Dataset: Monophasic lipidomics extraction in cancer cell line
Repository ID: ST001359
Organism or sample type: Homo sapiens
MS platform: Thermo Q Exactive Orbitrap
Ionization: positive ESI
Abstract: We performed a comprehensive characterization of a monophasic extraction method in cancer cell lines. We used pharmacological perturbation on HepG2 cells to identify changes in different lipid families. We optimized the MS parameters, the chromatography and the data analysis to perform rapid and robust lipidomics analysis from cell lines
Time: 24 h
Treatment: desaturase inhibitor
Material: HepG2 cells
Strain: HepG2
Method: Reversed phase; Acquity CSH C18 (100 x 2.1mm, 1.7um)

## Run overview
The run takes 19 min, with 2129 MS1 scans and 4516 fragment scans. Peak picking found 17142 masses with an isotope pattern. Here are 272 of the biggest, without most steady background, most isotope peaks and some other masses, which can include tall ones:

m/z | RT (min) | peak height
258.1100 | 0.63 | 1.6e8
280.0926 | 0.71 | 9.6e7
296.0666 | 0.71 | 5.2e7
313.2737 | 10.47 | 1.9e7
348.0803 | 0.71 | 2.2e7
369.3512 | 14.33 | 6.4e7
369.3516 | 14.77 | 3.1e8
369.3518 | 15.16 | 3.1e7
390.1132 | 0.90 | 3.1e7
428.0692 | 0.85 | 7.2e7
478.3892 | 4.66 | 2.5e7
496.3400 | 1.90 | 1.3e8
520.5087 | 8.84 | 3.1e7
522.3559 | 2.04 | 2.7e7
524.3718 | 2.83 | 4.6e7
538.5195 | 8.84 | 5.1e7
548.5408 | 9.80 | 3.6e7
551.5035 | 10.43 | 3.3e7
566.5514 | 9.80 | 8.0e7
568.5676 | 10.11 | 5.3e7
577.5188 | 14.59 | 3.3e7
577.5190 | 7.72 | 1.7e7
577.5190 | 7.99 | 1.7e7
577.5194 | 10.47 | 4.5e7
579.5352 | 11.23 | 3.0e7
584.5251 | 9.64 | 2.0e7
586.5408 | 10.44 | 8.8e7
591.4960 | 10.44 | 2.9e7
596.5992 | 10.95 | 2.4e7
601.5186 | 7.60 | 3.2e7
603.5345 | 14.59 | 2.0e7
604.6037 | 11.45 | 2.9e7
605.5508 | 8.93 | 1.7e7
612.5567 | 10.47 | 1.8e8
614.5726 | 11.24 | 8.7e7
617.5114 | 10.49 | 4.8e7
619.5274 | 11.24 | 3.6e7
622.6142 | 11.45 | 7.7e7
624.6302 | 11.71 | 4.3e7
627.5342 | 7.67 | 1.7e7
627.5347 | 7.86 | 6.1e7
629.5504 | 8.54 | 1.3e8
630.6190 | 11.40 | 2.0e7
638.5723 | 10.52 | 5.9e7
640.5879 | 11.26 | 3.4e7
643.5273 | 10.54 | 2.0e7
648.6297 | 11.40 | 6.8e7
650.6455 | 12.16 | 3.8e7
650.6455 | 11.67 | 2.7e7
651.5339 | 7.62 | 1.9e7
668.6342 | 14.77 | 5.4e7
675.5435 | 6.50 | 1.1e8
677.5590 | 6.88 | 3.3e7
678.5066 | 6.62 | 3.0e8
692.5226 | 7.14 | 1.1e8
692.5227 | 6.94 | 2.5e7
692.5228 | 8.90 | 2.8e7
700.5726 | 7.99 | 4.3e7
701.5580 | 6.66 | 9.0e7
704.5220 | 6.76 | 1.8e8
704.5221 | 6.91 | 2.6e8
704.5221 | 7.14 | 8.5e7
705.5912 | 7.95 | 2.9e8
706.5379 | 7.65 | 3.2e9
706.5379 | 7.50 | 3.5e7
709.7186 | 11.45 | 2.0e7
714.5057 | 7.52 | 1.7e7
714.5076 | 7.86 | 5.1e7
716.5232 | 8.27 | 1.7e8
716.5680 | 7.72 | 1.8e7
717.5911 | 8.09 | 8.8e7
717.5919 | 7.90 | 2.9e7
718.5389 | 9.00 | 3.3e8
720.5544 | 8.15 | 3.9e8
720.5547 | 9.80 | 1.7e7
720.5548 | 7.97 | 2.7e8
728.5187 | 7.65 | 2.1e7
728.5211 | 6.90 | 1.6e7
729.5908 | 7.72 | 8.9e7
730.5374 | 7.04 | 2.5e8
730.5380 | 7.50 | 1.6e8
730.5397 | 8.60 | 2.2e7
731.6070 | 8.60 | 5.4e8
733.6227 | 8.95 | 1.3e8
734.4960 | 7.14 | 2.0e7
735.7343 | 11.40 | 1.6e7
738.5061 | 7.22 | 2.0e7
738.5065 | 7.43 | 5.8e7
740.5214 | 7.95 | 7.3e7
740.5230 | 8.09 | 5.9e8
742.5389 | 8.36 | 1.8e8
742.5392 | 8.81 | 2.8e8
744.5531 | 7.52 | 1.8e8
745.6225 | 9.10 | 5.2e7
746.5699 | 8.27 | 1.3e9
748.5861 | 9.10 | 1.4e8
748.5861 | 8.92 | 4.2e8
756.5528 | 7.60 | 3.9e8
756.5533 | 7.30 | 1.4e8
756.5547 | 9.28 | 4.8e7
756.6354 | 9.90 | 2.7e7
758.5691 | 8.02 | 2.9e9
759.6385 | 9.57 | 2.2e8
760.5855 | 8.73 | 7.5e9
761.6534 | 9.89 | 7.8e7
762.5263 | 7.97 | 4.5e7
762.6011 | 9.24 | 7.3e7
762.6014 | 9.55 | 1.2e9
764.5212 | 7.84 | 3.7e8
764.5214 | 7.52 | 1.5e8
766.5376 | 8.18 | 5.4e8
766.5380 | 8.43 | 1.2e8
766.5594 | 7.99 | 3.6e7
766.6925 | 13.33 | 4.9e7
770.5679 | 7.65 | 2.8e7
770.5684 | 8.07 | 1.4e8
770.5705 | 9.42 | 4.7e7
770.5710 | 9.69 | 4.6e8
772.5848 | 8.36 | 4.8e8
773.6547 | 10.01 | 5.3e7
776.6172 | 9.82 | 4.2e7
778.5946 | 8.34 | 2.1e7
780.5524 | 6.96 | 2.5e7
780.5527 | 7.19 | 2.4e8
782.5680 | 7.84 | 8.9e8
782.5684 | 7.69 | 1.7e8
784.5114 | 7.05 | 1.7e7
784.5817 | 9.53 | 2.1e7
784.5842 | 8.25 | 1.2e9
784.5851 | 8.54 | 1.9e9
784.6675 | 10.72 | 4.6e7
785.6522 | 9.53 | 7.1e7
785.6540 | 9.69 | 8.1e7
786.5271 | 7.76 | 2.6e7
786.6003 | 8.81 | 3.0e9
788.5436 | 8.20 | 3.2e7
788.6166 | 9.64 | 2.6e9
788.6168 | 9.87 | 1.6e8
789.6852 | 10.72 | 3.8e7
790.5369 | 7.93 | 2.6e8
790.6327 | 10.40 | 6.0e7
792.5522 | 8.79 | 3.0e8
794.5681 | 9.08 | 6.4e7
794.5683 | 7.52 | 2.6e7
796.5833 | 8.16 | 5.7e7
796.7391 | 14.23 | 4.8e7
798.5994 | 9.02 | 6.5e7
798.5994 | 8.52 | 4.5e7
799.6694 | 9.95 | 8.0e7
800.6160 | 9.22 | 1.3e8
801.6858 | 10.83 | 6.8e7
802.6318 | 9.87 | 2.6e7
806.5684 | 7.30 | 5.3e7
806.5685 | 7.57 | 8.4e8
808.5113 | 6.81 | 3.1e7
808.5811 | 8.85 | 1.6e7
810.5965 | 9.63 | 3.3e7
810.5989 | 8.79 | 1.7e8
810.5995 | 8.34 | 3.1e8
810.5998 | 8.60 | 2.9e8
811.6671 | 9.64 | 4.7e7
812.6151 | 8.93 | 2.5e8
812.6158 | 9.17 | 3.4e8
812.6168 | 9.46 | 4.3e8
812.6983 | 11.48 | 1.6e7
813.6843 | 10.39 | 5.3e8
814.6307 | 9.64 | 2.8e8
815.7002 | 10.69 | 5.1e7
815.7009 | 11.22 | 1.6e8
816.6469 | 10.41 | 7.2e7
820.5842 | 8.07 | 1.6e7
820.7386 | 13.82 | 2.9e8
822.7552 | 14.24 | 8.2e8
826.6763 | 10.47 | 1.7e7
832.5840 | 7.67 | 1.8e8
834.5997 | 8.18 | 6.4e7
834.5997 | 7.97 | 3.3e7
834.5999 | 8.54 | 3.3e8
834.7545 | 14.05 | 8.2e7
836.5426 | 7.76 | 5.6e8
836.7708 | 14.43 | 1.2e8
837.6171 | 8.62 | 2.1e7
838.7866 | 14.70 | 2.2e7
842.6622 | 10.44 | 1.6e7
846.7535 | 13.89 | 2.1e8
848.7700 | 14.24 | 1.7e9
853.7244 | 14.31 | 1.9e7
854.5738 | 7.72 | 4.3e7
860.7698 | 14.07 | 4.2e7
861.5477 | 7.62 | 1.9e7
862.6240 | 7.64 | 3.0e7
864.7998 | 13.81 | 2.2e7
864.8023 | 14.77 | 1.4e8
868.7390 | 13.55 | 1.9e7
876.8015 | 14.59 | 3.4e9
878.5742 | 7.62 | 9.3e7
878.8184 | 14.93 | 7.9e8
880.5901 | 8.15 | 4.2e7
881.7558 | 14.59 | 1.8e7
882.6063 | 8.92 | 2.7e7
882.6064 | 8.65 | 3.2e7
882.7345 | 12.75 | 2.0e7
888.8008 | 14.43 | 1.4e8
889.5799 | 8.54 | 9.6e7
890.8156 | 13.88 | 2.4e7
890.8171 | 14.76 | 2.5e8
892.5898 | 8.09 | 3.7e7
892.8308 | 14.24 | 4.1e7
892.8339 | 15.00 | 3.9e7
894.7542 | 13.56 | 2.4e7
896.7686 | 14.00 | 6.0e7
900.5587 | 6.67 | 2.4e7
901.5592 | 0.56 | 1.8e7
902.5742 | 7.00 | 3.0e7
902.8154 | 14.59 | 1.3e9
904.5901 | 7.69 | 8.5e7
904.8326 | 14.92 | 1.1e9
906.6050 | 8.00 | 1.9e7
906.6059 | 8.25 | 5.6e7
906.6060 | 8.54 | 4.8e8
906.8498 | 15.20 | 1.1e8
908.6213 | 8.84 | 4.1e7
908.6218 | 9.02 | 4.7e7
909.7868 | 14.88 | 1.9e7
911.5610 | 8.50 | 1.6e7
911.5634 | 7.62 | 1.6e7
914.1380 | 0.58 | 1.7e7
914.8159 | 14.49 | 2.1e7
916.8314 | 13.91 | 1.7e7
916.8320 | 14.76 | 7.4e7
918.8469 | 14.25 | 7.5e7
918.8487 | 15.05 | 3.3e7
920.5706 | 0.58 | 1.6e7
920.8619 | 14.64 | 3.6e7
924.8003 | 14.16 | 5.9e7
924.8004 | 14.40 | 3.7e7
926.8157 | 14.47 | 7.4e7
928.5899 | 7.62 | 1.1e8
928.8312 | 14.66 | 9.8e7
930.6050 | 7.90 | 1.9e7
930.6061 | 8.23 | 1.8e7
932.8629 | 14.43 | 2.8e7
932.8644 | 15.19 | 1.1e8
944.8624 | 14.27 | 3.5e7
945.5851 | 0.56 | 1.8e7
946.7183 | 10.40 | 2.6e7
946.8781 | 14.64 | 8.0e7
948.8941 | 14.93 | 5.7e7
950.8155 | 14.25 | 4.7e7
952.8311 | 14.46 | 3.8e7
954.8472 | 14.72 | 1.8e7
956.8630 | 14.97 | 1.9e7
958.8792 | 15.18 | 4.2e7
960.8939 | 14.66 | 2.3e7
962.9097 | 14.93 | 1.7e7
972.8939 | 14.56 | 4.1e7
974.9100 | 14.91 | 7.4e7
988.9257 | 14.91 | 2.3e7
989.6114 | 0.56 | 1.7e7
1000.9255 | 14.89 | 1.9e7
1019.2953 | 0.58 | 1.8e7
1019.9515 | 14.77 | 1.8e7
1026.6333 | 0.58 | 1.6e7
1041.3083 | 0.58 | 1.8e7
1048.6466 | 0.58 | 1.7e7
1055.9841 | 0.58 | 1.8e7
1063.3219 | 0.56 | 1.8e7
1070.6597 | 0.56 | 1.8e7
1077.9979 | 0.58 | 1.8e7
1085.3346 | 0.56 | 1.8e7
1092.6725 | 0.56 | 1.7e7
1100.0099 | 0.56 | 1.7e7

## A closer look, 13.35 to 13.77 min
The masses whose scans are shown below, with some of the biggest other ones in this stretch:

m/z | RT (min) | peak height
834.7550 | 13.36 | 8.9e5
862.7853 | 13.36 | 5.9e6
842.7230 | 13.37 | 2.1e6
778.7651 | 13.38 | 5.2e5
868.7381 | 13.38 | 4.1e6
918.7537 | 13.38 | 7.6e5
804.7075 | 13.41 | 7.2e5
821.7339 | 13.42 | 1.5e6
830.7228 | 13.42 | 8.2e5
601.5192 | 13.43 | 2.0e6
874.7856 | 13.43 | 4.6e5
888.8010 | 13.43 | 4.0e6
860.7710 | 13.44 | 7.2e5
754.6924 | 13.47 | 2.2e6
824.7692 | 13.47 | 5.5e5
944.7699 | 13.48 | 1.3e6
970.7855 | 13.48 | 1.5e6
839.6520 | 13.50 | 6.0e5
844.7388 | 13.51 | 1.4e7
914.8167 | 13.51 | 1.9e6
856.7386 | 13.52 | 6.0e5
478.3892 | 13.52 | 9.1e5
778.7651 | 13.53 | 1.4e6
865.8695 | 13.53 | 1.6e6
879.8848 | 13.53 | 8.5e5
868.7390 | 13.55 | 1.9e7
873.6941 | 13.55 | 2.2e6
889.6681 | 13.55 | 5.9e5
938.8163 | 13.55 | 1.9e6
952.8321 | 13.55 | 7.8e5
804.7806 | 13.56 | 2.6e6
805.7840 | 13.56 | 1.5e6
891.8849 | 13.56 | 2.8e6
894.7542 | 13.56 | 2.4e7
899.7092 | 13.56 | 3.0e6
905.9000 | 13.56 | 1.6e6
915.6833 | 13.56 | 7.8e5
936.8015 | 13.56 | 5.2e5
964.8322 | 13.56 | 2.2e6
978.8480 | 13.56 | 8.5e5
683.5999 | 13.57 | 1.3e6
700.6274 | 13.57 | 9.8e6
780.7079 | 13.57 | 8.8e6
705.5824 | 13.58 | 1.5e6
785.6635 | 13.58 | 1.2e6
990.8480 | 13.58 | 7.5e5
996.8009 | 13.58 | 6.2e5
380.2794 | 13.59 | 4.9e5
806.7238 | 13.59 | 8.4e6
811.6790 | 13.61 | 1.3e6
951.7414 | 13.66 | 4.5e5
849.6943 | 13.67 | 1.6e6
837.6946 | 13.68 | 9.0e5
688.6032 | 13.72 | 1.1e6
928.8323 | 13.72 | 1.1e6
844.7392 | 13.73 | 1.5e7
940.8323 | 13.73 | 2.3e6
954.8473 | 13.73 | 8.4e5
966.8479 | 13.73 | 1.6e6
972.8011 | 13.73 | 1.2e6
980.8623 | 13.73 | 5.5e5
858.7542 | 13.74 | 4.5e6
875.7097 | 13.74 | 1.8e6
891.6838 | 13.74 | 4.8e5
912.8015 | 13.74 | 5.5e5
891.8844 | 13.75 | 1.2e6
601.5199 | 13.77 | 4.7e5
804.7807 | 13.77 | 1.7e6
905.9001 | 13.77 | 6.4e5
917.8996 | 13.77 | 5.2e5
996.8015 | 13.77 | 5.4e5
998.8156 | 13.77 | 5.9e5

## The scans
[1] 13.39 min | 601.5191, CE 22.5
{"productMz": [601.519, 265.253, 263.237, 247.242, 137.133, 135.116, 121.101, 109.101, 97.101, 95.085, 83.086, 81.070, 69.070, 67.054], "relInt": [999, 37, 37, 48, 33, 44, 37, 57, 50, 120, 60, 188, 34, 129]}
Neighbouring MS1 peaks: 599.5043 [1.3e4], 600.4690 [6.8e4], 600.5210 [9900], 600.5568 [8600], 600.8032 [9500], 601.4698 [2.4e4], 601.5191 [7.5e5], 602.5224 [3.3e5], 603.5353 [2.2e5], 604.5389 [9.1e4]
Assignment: The ion is C39H69O4+. Confidence 0.99. Class: Glycerolipids.
Annotated peaks:
- 67.054 C5H7+
- 69.070 C5H9+
- 81.070 C6H9+
- 83.086 C6H11+
- 95.085 C7H11+
- 97.101 C7H13+
- 109.101 C8H13+
- 121.101 C9H13+
- 135.116 C10H15+
- 137.133 C10H17+
- 247.242 C18H31+
- 263.237 C18H31O+
- 265.253 C18H33O+
- 601.519 precursor

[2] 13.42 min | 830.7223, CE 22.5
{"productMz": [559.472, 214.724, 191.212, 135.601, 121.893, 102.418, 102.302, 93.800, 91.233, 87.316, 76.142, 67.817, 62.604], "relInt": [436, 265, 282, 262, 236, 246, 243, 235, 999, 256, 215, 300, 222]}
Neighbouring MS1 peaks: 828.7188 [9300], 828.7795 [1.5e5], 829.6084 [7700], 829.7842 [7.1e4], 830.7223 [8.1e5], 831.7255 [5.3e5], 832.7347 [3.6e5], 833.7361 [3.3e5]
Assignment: Tentative composition C52H96NO6+. Much of the strong signal is not assigned to this ion.

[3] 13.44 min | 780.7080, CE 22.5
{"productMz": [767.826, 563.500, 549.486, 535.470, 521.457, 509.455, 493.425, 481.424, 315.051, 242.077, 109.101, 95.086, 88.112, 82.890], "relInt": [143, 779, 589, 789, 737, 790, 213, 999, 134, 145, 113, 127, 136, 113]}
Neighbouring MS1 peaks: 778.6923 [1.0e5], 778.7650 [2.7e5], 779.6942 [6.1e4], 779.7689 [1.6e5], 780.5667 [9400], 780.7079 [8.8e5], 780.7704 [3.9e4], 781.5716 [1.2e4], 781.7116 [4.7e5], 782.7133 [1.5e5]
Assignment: The ion is C48H94NO6+. Confidence 1.00.
Annotated peaks:
- 95.086 C7H11+
- 109.101 C8H13+
- 481.424 C30H57O4+
- 493.425 C31H57O4+
- 509.455 C32H61O4+
- 521.457 C33H61O4+
- 535.470 C34H63O4+
- 549.486 C35H65O4+
- 563.500 C36H67O4+

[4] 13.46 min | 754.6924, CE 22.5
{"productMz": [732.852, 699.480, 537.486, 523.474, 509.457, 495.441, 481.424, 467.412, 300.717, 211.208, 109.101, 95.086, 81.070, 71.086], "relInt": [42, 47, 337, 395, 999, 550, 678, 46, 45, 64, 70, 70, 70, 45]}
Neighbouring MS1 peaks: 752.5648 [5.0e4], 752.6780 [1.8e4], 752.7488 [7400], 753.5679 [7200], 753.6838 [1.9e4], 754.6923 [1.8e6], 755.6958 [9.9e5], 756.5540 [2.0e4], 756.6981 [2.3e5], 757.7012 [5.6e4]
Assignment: triacylglycerol; TG 43:0; C46H88O6; [M+NH4]+.
Annotated peaks:
- 71.086 C5H11+
- 81.070 C6H9+
- 95.086 C7H11+
- 109.101 C8H13+
- 467.412 C29H55O4+
- 481.424 C30H57O4+
- 495.441 C31H59O4+
- 509.457 C32H61O4+
- 523.474 C33H63O4+
- 537.486 C34H65O4+

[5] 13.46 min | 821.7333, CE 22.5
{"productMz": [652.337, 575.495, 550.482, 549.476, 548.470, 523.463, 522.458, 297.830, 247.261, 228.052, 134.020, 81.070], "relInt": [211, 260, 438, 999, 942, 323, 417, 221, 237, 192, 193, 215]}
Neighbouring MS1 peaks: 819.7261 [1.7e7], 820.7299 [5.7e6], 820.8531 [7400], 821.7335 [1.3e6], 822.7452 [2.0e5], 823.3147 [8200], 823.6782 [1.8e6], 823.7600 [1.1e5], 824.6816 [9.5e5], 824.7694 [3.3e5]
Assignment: The ion is C50H97N2O6+. This ion alone may not settle the call. Confidence 0.98.
Annotated peaks:
- 81.070 C6H9+
- 548.470 C34H62NO4+
- 549.476 C34H63NO4+•

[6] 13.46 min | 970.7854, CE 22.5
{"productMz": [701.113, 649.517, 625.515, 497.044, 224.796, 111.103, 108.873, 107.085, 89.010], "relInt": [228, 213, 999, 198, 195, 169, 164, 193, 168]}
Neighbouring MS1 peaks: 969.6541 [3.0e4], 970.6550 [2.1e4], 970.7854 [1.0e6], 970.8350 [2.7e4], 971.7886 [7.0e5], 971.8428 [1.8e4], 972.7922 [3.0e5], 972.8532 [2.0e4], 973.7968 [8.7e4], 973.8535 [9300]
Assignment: Likely formula C63H100O6 ([M+NH4]+, ion C63H104NO6+). Confidence 0.81.
Annotated peaks:
- 107.085 C8H11+
- 625.515 C41H69O4+
- 649.517 C43H69O4+

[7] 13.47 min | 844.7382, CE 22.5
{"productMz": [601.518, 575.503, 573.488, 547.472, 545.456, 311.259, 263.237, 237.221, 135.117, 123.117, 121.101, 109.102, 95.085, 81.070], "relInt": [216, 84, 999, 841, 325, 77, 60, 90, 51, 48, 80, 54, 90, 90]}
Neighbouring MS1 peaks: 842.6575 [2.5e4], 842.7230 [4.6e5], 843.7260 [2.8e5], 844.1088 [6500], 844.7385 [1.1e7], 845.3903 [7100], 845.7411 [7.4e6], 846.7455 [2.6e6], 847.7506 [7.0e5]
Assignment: [M+NH4]+ of TG 50:4, C53H94O6 (rule-based lipid annotation).
Annotated peaks:
- 81.070 C6H9+
- 95.085 C7H11+
- 109.102 C8H13+
- 121.101 C9H13+
- 123.117 C9H15+
- 135.117 C10H15+
- 237.221 C16H29O+
- 263.237 C18H31O+
- 311.259 C19H35O3+
- 545.456 C35H61O4+
- 547.472 C35H63O4+
- 573.488 C37H65O4+
- 575.503 C37H67O4+
- 601.518 C39H69O4+

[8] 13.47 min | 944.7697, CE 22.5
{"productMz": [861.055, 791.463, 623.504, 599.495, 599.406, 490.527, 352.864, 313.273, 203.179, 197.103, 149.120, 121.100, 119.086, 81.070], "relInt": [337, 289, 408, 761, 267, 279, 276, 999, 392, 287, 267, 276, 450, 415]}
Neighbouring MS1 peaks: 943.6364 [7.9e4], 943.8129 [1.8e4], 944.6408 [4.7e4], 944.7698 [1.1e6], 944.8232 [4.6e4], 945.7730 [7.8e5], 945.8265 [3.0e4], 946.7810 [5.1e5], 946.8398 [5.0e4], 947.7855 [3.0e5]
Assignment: The ion is C61H102NO6+. Confidence 1.00. Class: Glycerolipids.
Annotated peaks:
- 81.070 C6H9+
- 119.086 C9H11+
- 121.100 C9H13+
- 197.103 C7H17O6+
- 203.179 C15H23+
- 313.273 C19H37O3+
- 623.504 C41H67O4+

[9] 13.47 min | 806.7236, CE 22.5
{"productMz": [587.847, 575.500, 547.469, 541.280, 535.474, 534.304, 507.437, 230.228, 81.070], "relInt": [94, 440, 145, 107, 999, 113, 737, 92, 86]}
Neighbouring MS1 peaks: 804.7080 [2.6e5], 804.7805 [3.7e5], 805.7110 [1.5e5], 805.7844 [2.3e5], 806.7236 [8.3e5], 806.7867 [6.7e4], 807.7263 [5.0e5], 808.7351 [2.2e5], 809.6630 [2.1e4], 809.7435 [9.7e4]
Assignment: Level 3: TG 47:2 | C50H92O6 | [M+NH4]+.
Annotated peaks:
- 81.070 C6H9+
- 535.474 C34H63O4+
- 547.469 C35H63O4+
- 575.500 C37H67O4+

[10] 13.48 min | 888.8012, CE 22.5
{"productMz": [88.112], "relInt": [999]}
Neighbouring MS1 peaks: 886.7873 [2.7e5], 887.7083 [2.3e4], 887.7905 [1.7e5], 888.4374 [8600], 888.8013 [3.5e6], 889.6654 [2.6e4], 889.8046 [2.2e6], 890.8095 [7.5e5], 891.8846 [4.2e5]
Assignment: Tentative composition C56H106NO6+. This scan alone may not settle the call. Confidence 0.90.

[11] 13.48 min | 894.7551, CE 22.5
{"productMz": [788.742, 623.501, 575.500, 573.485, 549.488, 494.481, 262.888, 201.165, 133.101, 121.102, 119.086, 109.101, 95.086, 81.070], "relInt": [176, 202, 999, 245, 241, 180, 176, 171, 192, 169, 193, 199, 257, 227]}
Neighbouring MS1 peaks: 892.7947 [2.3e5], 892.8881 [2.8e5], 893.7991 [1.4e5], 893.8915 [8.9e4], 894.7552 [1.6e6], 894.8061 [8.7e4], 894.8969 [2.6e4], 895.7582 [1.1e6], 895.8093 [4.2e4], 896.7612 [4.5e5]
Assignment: Likely formula C57H96O6 ([M+NH4]+, ion C57H100NO6+). Confidence 1.00.
Annotated peaks:
- 81.070 C6H9+
- 95.086 C7H11+
- 109.101 C8H13+
- 119.086 C9H11+
- 121.102 C9H13+
- 133.101 C10H13+
- 549.488 C35H65O4+
- 573.485 C37H65O4+
- 575.500 C37H67O4+
- 623.501 C41H67O4+
- 788.742 C55H96O2+•

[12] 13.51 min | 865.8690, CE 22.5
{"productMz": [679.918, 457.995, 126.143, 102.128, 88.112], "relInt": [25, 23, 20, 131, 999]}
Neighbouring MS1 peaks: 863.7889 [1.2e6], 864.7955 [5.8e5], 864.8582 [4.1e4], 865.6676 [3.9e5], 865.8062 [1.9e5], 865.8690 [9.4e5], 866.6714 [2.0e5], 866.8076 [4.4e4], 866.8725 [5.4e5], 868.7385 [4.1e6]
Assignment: Fragments with one fitting formula: 102.128 C6H16N+, 88.112 C5H14N+. No formula scored well. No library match.

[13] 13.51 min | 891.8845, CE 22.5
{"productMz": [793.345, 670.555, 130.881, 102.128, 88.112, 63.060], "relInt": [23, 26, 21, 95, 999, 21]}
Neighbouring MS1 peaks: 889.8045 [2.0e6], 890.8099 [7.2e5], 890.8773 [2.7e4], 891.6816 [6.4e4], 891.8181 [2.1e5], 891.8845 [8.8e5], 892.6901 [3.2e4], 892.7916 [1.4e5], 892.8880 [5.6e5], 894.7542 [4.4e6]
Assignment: Fragments with one fitting formula: 102.128 C6H16N+, 88.112 C5H14N+. No formula scored well. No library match.

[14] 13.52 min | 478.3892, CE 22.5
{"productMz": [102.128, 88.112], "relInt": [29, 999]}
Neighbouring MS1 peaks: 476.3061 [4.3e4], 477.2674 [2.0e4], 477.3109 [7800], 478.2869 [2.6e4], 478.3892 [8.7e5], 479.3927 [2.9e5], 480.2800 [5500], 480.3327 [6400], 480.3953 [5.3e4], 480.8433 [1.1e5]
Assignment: The ion is C29H52NO4+. Confidence 0.97.
Annotated peaks:
- 88.112 C5H14N+

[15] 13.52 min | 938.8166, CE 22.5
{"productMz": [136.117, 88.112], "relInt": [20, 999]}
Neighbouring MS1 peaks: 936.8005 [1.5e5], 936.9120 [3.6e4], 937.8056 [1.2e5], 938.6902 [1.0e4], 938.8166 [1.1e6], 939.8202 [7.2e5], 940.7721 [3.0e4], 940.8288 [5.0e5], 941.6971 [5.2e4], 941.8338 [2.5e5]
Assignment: Tentative composition C60H108NO6+. Confidence 0.84.

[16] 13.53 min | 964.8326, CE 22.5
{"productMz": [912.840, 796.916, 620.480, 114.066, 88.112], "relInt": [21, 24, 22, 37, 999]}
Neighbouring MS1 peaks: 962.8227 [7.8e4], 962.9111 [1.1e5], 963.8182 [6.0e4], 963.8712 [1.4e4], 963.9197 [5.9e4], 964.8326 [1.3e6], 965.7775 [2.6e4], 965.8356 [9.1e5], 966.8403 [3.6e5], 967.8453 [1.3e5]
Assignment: Tentative composition C62H110NO6+. Confidence 0.66.
Annotated peaks:
- 88.112 C5H14N+

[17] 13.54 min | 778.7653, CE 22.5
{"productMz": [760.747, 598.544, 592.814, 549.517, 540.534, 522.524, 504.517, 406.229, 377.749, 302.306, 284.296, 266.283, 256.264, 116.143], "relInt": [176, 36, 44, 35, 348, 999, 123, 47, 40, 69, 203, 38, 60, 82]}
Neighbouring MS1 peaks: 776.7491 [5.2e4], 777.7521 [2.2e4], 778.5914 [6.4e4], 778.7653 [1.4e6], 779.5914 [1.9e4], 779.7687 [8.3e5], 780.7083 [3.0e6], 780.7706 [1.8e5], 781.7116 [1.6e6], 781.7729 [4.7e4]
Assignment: Likely formula C50H99NO4 ([M+H]+, ion C50H100NO4+). Confidence 0.80. Class: Fatty Acyls.
Chance of each structure for C50H99NO4 [M+H]+:
- CCCCCCCCCCCCCCCC(=O)NC(COC(=O)CCCCCCCCCCCCCCC)C(O)CCCCCCCCCCCCCCC (in silico) 0.20
- not listed 0.80
Annotated peaks:
- 116.143 C7H18N+
- 256.264 C16H34NO+
- 284.296 C18H38NO+
- 302.306 C18H40NO2+
- 522.524 C34H68NO2+
- 540.534 C34H70NO3+

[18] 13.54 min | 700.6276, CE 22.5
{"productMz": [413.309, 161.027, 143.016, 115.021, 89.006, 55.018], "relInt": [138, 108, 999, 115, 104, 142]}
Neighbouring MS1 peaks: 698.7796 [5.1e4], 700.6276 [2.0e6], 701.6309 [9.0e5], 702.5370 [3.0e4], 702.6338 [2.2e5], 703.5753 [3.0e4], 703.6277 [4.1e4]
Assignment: Tentative composition C42H86NO4S+. Confidence 0.58.
Chance of each structure for C42H82O4S [M+NH4]+:
- CC(C)CCCCCCCCCCCCCCCOC(=O)CCSCCC(=O)OCCCCCCCCCCCCCCCC(C)C 0.20
- octadecyl 3-(3-octadecoxy-3-oxopropyl)sulfanylpropanoate, CCCCCCCCCCCCCCCCCCOC(=O)CCSCCC(=O)OCCCCCCCCCCCCCCCCCC 0.11
- CCCCCCCCC(CCCCCCCC)COC(=O)CCSCCC(=O)OCC(CCCCCCCC)CCCCCCCC 0.07
- not listed 0.62
Annotated peaks:
- 55.018 C3H3O+
- 89.006 C3H5OS+
- 115.021 C5H7OS+
- 143.016 C6H7O2S+
- 161.027 C6H9O3S+

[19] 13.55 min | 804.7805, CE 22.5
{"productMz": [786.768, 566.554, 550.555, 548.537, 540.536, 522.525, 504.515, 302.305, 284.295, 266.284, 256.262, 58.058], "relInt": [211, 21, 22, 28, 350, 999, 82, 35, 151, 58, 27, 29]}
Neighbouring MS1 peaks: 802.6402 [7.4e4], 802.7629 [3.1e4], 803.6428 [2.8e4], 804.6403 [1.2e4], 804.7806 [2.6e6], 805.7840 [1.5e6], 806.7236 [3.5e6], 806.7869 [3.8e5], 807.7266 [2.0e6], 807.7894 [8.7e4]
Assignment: Likely formula C52H101NO4 ([M+H]+, ion C52H102NO4+). Confidence 0.71. Class: Sphingolipids.
Annotated peaks:
- 266.284 C18H36N+
- 284.295 C18H38NO+
- 504.515 C34H66NO+
- 522.525 C34H68NO2+
- 540.536 C34H70NO3+
- 786.768 C52H100NO3+ (loss of H2O)

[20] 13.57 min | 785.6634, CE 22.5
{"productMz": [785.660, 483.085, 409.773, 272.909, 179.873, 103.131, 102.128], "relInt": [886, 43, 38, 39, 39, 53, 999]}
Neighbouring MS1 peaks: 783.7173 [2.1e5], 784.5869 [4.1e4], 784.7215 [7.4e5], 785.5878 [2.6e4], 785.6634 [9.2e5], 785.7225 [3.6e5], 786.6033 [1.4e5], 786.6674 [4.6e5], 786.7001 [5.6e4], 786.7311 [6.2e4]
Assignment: The ion is C48H90NaO6+. This ion alone may not settle the call. Much of the strong signal is not assigned to this ion.

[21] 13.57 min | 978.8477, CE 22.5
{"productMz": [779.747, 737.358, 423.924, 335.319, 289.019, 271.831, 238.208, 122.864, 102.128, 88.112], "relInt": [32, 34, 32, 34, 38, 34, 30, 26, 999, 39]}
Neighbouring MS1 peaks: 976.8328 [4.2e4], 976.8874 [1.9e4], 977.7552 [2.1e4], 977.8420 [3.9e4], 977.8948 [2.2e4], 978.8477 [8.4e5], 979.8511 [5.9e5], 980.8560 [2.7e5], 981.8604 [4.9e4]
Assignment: Tentative composition C63H112NO6+. Confidence 0.84.
Annotated peaks:
- 102.128 C6H16N+

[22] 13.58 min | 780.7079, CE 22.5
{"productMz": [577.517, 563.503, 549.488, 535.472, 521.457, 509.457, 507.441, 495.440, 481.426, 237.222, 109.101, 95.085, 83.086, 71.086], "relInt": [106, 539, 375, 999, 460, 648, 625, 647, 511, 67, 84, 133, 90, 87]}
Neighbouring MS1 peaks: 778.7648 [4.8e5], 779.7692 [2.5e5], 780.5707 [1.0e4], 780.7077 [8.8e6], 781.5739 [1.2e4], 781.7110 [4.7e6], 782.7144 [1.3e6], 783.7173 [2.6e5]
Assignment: triacylglycerol; TG 45:1; C48H90O6; [M+NH4]+.
Annotated peaks:
- 71.086 C5H11+
- 83.086 C6H11+
- 95.085 C7H11+
- 109.101 C8H13+
- 237.222 C16H29O+
- 481.426 C30H57O4+
- 495.440 C31H59O4+
- 507.441 C32H59O4+
- 509.457 C32H61O4+
- 521.457 C33H61O4+
- 535.472 C34H63O4+
- 549.488 C35H65O4+
- 563.503 C36H67O4+
- 577.517 C37H69O4+

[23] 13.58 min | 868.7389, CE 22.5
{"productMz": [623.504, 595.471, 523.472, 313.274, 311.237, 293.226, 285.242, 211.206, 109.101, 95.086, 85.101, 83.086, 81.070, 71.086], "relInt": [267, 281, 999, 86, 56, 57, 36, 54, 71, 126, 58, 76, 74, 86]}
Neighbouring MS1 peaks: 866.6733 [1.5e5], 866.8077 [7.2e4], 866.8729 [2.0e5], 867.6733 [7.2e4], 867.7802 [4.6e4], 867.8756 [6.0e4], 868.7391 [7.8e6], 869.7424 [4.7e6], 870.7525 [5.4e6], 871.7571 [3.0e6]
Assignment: Level 3: TG 52:6 | C55H94O6 | [M+NH4]+. Only the total of carbons and double bonds is known.
Annotated peaks:
- 71.086 C5H11+
- 81.070 C6H9+
- 83.086 C6H11+
- 85.101 C6H13+
- 95.086 C7H11+
- 109.101 C8H13+
- 211.206 C14H27O+
- 293.226 C22H29+
- 311.237 C22H31O+
- 313.274 C19H37O3+
- 523.472 C33H63O4+
- 595.471 C39H63O4+
- 623.504 C41H67O4+

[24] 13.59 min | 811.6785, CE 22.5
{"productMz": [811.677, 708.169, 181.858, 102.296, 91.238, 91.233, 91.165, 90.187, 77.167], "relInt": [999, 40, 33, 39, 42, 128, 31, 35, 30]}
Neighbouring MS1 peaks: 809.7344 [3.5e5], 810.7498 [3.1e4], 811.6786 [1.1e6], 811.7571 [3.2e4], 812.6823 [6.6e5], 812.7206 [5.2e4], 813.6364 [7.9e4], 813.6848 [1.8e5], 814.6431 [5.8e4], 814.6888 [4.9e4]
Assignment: Comes out with scan 9, and the two masses fit one molecule, C50H92O6, as [M+NH4]+ there and [M+Na]+ here. So this ion is probably C50H92NaO6+.

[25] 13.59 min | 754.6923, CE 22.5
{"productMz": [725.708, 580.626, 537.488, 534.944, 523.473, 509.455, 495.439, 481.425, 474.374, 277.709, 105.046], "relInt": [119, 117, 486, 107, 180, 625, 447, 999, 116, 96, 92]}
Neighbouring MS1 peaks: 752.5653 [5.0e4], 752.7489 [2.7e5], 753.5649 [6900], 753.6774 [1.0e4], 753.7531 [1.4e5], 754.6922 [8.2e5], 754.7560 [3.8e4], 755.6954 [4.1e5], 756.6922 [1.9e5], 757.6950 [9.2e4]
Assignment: Lipid: TG 43:0 (C46H88O6, [M+NH4]+). Only the total of carbons and double bonds is known.
Annotated peaks:
- 481.425 C30H57O4+
- 495.439 C31H59O4+
- 509.455 C32H61O4+
- 523.473 C33H63O4+
- 537.488 C34H65O4+

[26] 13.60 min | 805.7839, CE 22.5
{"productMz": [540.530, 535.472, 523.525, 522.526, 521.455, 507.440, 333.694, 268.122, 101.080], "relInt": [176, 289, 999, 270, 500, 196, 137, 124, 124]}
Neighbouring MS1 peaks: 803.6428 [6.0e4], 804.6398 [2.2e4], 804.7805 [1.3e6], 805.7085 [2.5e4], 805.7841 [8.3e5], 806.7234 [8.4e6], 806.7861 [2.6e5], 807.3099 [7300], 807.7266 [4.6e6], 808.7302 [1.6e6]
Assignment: Tentative composition C52H102NO4+. What was isolated is the M+1 isotope of that ion.

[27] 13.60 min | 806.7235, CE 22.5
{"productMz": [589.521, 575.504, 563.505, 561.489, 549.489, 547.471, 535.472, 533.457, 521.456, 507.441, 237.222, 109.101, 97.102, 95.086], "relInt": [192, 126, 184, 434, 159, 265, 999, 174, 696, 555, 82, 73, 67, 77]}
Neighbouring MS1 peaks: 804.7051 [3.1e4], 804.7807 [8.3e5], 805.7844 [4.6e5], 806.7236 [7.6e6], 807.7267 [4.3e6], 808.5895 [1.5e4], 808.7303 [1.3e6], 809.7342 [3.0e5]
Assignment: triacylglycerol; TG 47:2; C50H92O6; [M+NH4]+.
Annotated peaks:
- 95.086 C7H11+
- 97.102 C7H13+
- 109.101 C8H13+
- 237.222 C16H29O+
- 507.441 C32H59O4+
- 521.456 C33H61O4+
- 533.457 C34H61O4+
- 535.472 C34H63O4+
- 547.471 C35H63O4+
- 549.489 C35H65O4+
- 561.489 C36H65O4+
- 563.505 C36H67O4+
- 575.504 C37H67O4+
- 589.521 C38H69O4+

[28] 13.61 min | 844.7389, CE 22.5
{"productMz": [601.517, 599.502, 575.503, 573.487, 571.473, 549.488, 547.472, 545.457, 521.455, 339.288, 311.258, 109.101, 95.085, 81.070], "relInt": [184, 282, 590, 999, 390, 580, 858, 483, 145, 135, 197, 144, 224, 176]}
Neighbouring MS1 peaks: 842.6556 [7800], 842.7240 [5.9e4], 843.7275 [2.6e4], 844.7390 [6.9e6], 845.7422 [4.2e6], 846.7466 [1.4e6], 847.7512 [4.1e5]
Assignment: triacylglycerol; TG 50:4; C53H94O6; [M+NH4]+.
Annotated peaks:
- 81.070 C6H9+
- 95.085 C7H11+
- 109.101 C8H13+
- 311.258 C19H35O3+
- 339.288 C21H39O3+
- 521.455 C33H61O4+
- 545.457 C35H61O4+
- 547.472 C35H63O4+
- 549.488 C35H65O4+
- 571.473 C37H63O4+
- 573.487 C37H65O4+
- 575.503 C37H67O4+
- 599.502 C39H67O4+
- 601.517 C39H69O4+

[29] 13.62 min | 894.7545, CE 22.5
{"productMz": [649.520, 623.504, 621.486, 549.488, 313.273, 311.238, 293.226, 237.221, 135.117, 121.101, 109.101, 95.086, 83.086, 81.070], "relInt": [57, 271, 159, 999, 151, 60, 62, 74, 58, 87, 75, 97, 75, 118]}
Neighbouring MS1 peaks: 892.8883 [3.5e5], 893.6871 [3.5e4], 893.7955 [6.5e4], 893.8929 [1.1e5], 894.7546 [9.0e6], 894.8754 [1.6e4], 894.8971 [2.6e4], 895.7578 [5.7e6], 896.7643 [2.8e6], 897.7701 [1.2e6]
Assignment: Level 3: TG 54:7 | C57H96O6 | [M+NH4]+. Sum composition; the individual chains are not resolved.
Annotated peaks:
- 81.070 C6H9+
- 83.086 C6H11+
- 95.086 C7H11+
- 109.101 C8H13+
- 121.101 C9H13+
- 135.117 C10H15+
- 237.221 C16H29O+
- 293.226 C22H29+
- 311.238 C22H31O+
- 313.273 C19H37O3+
- 549.488 C35H65O4+
- 621.486 C41H65O4+
- 623.504 C41H67O4+
- 649.520 C43H69O4+

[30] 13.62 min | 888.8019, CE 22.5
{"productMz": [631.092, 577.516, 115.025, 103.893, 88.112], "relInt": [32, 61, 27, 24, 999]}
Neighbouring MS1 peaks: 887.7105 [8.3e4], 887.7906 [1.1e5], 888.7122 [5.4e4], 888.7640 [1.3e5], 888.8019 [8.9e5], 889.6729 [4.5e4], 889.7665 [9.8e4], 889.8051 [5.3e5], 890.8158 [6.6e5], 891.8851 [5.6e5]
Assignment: The ion is C56H106NO6+. Confidence 0.92.
Annotated peaks:
- 577.516 C37H69O4+

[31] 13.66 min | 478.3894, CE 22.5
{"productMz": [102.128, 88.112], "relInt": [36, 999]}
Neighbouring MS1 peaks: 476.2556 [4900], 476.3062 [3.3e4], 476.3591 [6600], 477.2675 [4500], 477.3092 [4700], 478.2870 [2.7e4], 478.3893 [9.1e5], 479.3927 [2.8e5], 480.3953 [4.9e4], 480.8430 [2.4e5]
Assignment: The ion is C29H52NO4+. Confidence 0.97.
Annotated peaks:
- 88.112 C5H14N+

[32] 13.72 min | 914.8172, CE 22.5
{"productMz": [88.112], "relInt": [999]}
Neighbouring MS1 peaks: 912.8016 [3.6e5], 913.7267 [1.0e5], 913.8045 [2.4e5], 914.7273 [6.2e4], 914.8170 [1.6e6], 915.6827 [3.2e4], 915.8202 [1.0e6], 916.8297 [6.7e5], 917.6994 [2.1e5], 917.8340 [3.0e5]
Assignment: Tentative composition C58H108NO6+. Confidence 0.72.

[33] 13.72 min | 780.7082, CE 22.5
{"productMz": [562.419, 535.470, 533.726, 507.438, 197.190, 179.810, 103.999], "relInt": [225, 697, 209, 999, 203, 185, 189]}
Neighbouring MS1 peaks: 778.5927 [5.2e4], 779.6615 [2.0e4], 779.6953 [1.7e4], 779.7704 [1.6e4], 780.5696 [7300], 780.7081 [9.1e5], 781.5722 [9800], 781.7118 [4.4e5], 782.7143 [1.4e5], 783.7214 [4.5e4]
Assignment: Likely formula C48H90O6 ([M+NH4]+, ion C48H94NO6+). Confidence 0.81.
Annotated peaks:
- 197.190 C13H25O+
- 507.438 C32H59O4+
- 535.470 C34H63O4+

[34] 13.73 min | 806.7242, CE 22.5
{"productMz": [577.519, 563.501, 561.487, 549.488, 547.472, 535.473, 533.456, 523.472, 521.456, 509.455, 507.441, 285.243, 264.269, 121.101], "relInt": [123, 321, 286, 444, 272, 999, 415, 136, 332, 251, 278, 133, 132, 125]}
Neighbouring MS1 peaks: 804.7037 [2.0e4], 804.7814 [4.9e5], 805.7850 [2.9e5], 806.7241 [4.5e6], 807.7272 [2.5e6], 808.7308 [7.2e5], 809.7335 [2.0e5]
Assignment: Lipid: TG 47:2 (C50H92O6, [M+NH4]+).
Annotated peaks:
- 121.101 C9H13+
- 264.269 C18H34N+
- 285.243 C17H33O3+
- 507.441 C32H59O4+
- 509.455 C32H61O4+
- 521.456 C33H61O4+
- 523.472 C33H63O4+
- 533.456 C34H61O4+
- 535.473 C34H63O4+
- 547.472 C35H63O4+
- 549.488 C35H65O4+
- 561.487 C36H65O4+
- 563.501 C36H67O4+
- 577.519 C37H69O4+

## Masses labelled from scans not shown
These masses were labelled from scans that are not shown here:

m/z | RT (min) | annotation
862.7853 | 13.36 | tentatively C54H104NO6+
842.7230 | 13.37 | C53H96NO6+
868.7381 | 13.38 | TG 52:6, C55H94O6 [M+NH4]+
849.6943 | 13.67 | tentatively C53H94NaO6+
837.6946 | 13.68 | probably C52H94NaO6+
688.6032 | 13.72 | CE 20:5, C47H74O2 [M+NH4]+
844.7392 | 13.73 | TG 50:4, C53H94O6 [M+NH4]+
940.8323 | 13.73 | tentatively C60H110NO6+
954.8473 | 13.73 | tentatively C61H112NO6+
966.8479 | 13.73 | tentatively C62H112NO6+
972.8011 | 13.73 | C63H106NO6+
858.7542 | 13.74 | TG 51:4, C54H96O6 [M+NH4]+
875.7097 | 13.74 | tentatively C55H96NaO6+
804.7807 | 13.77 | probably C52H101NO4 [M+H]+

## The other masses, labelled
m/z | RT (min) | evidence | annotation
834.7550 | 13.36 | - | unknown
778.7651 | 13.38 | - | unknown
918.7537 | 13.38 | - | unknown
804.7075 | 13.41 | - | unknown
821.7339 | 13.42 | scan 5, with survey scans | probably an isotope peak of 818.7231, and not the ion that its scan alone suggests
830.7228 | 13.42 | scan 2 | tentatively C52H96NO6+ (the spectrum may be mixed)
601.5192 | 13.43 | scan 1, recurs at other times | C39H69O4+ (perhaps background, or a peak's tail)
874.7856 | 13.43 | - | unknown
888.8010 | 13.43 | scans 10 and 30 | tentatively C56H106NO6+
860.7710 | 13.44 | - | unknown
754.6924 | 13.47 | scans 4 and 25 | TG 43:0, C46H88O6 [M+NH4]+
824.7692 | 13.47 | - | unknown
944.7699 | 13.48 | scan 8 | C61H102NO6+
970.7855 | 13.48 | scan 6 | probably C63H100O6 [M+NH4]+
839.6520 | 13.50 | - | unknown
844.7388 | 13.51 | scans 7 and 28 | TG 50:4, C53H94O6 [M+NH4]+
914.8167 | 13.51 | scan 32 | tentatively C58H108NO6+
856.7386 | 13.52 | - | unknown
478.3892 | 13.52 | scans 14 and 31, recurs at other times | C29H52NO4+ (perhaps background, or a peak's tail)
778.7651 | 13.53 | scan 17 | probably C50H99NO4 [M+H]+
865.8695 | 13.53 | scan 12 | unknown
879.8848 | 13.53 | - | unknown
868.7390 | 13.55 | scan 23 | TG 52:6, C55H94O6 [M+NH4]+
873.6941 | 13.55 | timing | probably [M+Na]+ of the molecule that gives 868.7390 (TG 52:6)
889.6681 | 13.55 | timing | probably [M+K]+ of the molecule that gives 868.7390 (TG 52:6)
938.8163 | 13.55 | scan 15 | tentatively C60H108NO6+
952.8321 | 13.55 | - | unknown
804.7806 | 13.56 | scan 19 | probably C52H101NO4 [M+H]+
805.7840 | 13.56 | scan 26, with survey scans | probably an isotope peak of 804.7806
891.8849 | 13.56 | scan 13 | unknown
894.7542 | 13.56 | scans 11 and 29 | TG 54:7, C57H96O6 [M+NH4]+
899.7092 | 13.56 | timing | probably [M+Na]+ of the molecule that gives 894.7542 (TG 54:7)
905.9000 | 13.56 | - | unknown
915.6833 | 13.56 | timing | probably [M+K]+ of the molecule that gives 894.7542 (TG 54:7)
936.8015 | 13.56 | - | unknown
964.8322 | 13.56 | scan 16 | tentatively C62H110NO6+
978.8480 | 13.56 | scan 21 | tentatively C63H112NO6+
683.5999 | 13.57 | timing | probably [M+H]+ of the molecule that gives 700.6274 (tentatively C42H82O4S)
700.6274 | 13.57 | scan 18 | tentatively C42H86NO4S+, which with 683.5999 and 705.5824 fits [M+NH4]+ of C42H82O4S
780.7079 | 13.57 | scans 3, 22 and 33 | TG 45:1, C48H90O6 [M+NH4]+
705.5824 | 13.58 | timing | probably [M+Na]+ of the molecule that gives 700.6274 (tentatively C42H82O4S)
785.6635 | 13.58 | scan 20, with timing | probably [M+Na]+ of the molecule that gives 780.7079 (TG 45:1)
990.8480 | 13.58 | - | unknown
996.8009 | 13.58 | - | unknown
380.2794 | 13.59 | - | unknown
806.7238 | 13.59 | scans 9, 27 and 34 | TG 47:2, C50H92O6 [M+NH4]+
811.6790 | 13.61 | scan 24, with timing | probably [M+Na]+ of the molecule that gives 806.7238 (TG 47:2)
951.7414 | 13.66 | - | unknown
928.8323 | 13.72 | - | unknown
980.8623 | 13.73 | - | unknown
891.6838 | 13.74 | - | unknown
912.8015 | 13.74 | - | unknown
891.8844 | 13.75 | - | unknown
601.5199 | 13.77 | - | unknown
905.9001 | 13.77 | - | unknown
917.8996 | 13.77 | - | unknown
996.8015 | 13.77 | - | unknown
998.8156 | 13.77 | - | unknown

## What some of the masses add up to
- At 13.55 min, 3 masses probably come from one molecule, TG 52:6 (C55H94O6): 868.7390 [M+NH4]+, 873.6941 [M+Na]+ and 889.6681 [M+K]+.
- At 13.56 min, 3 masses probably come from one molecule, TG 54:7 (C57H96O6): 894.7542 [M+NH4]+, 899.7092 [M+Na]+ and 915.6833 [M+K]+.
- At 13.57 min, 2 masses probably come from one molecule, TG 45:1 (C48H90O6): 780.7079 [M+NH4]+ and 785.6635 [M+Na]+.
- At 13.57 min, 3 masses probably come from one molecule, C42H82O4S: 700.6274 [M+NH4]+, 683.5999 [M+H]+ and 705.5824 [M+Na]+.
- At 13.59 min, 2 masses probably come from one molecule, TG 47:2 (C50H92O6): 806.7238 [M+NH4]+ and 811.6790 [M+Na]+.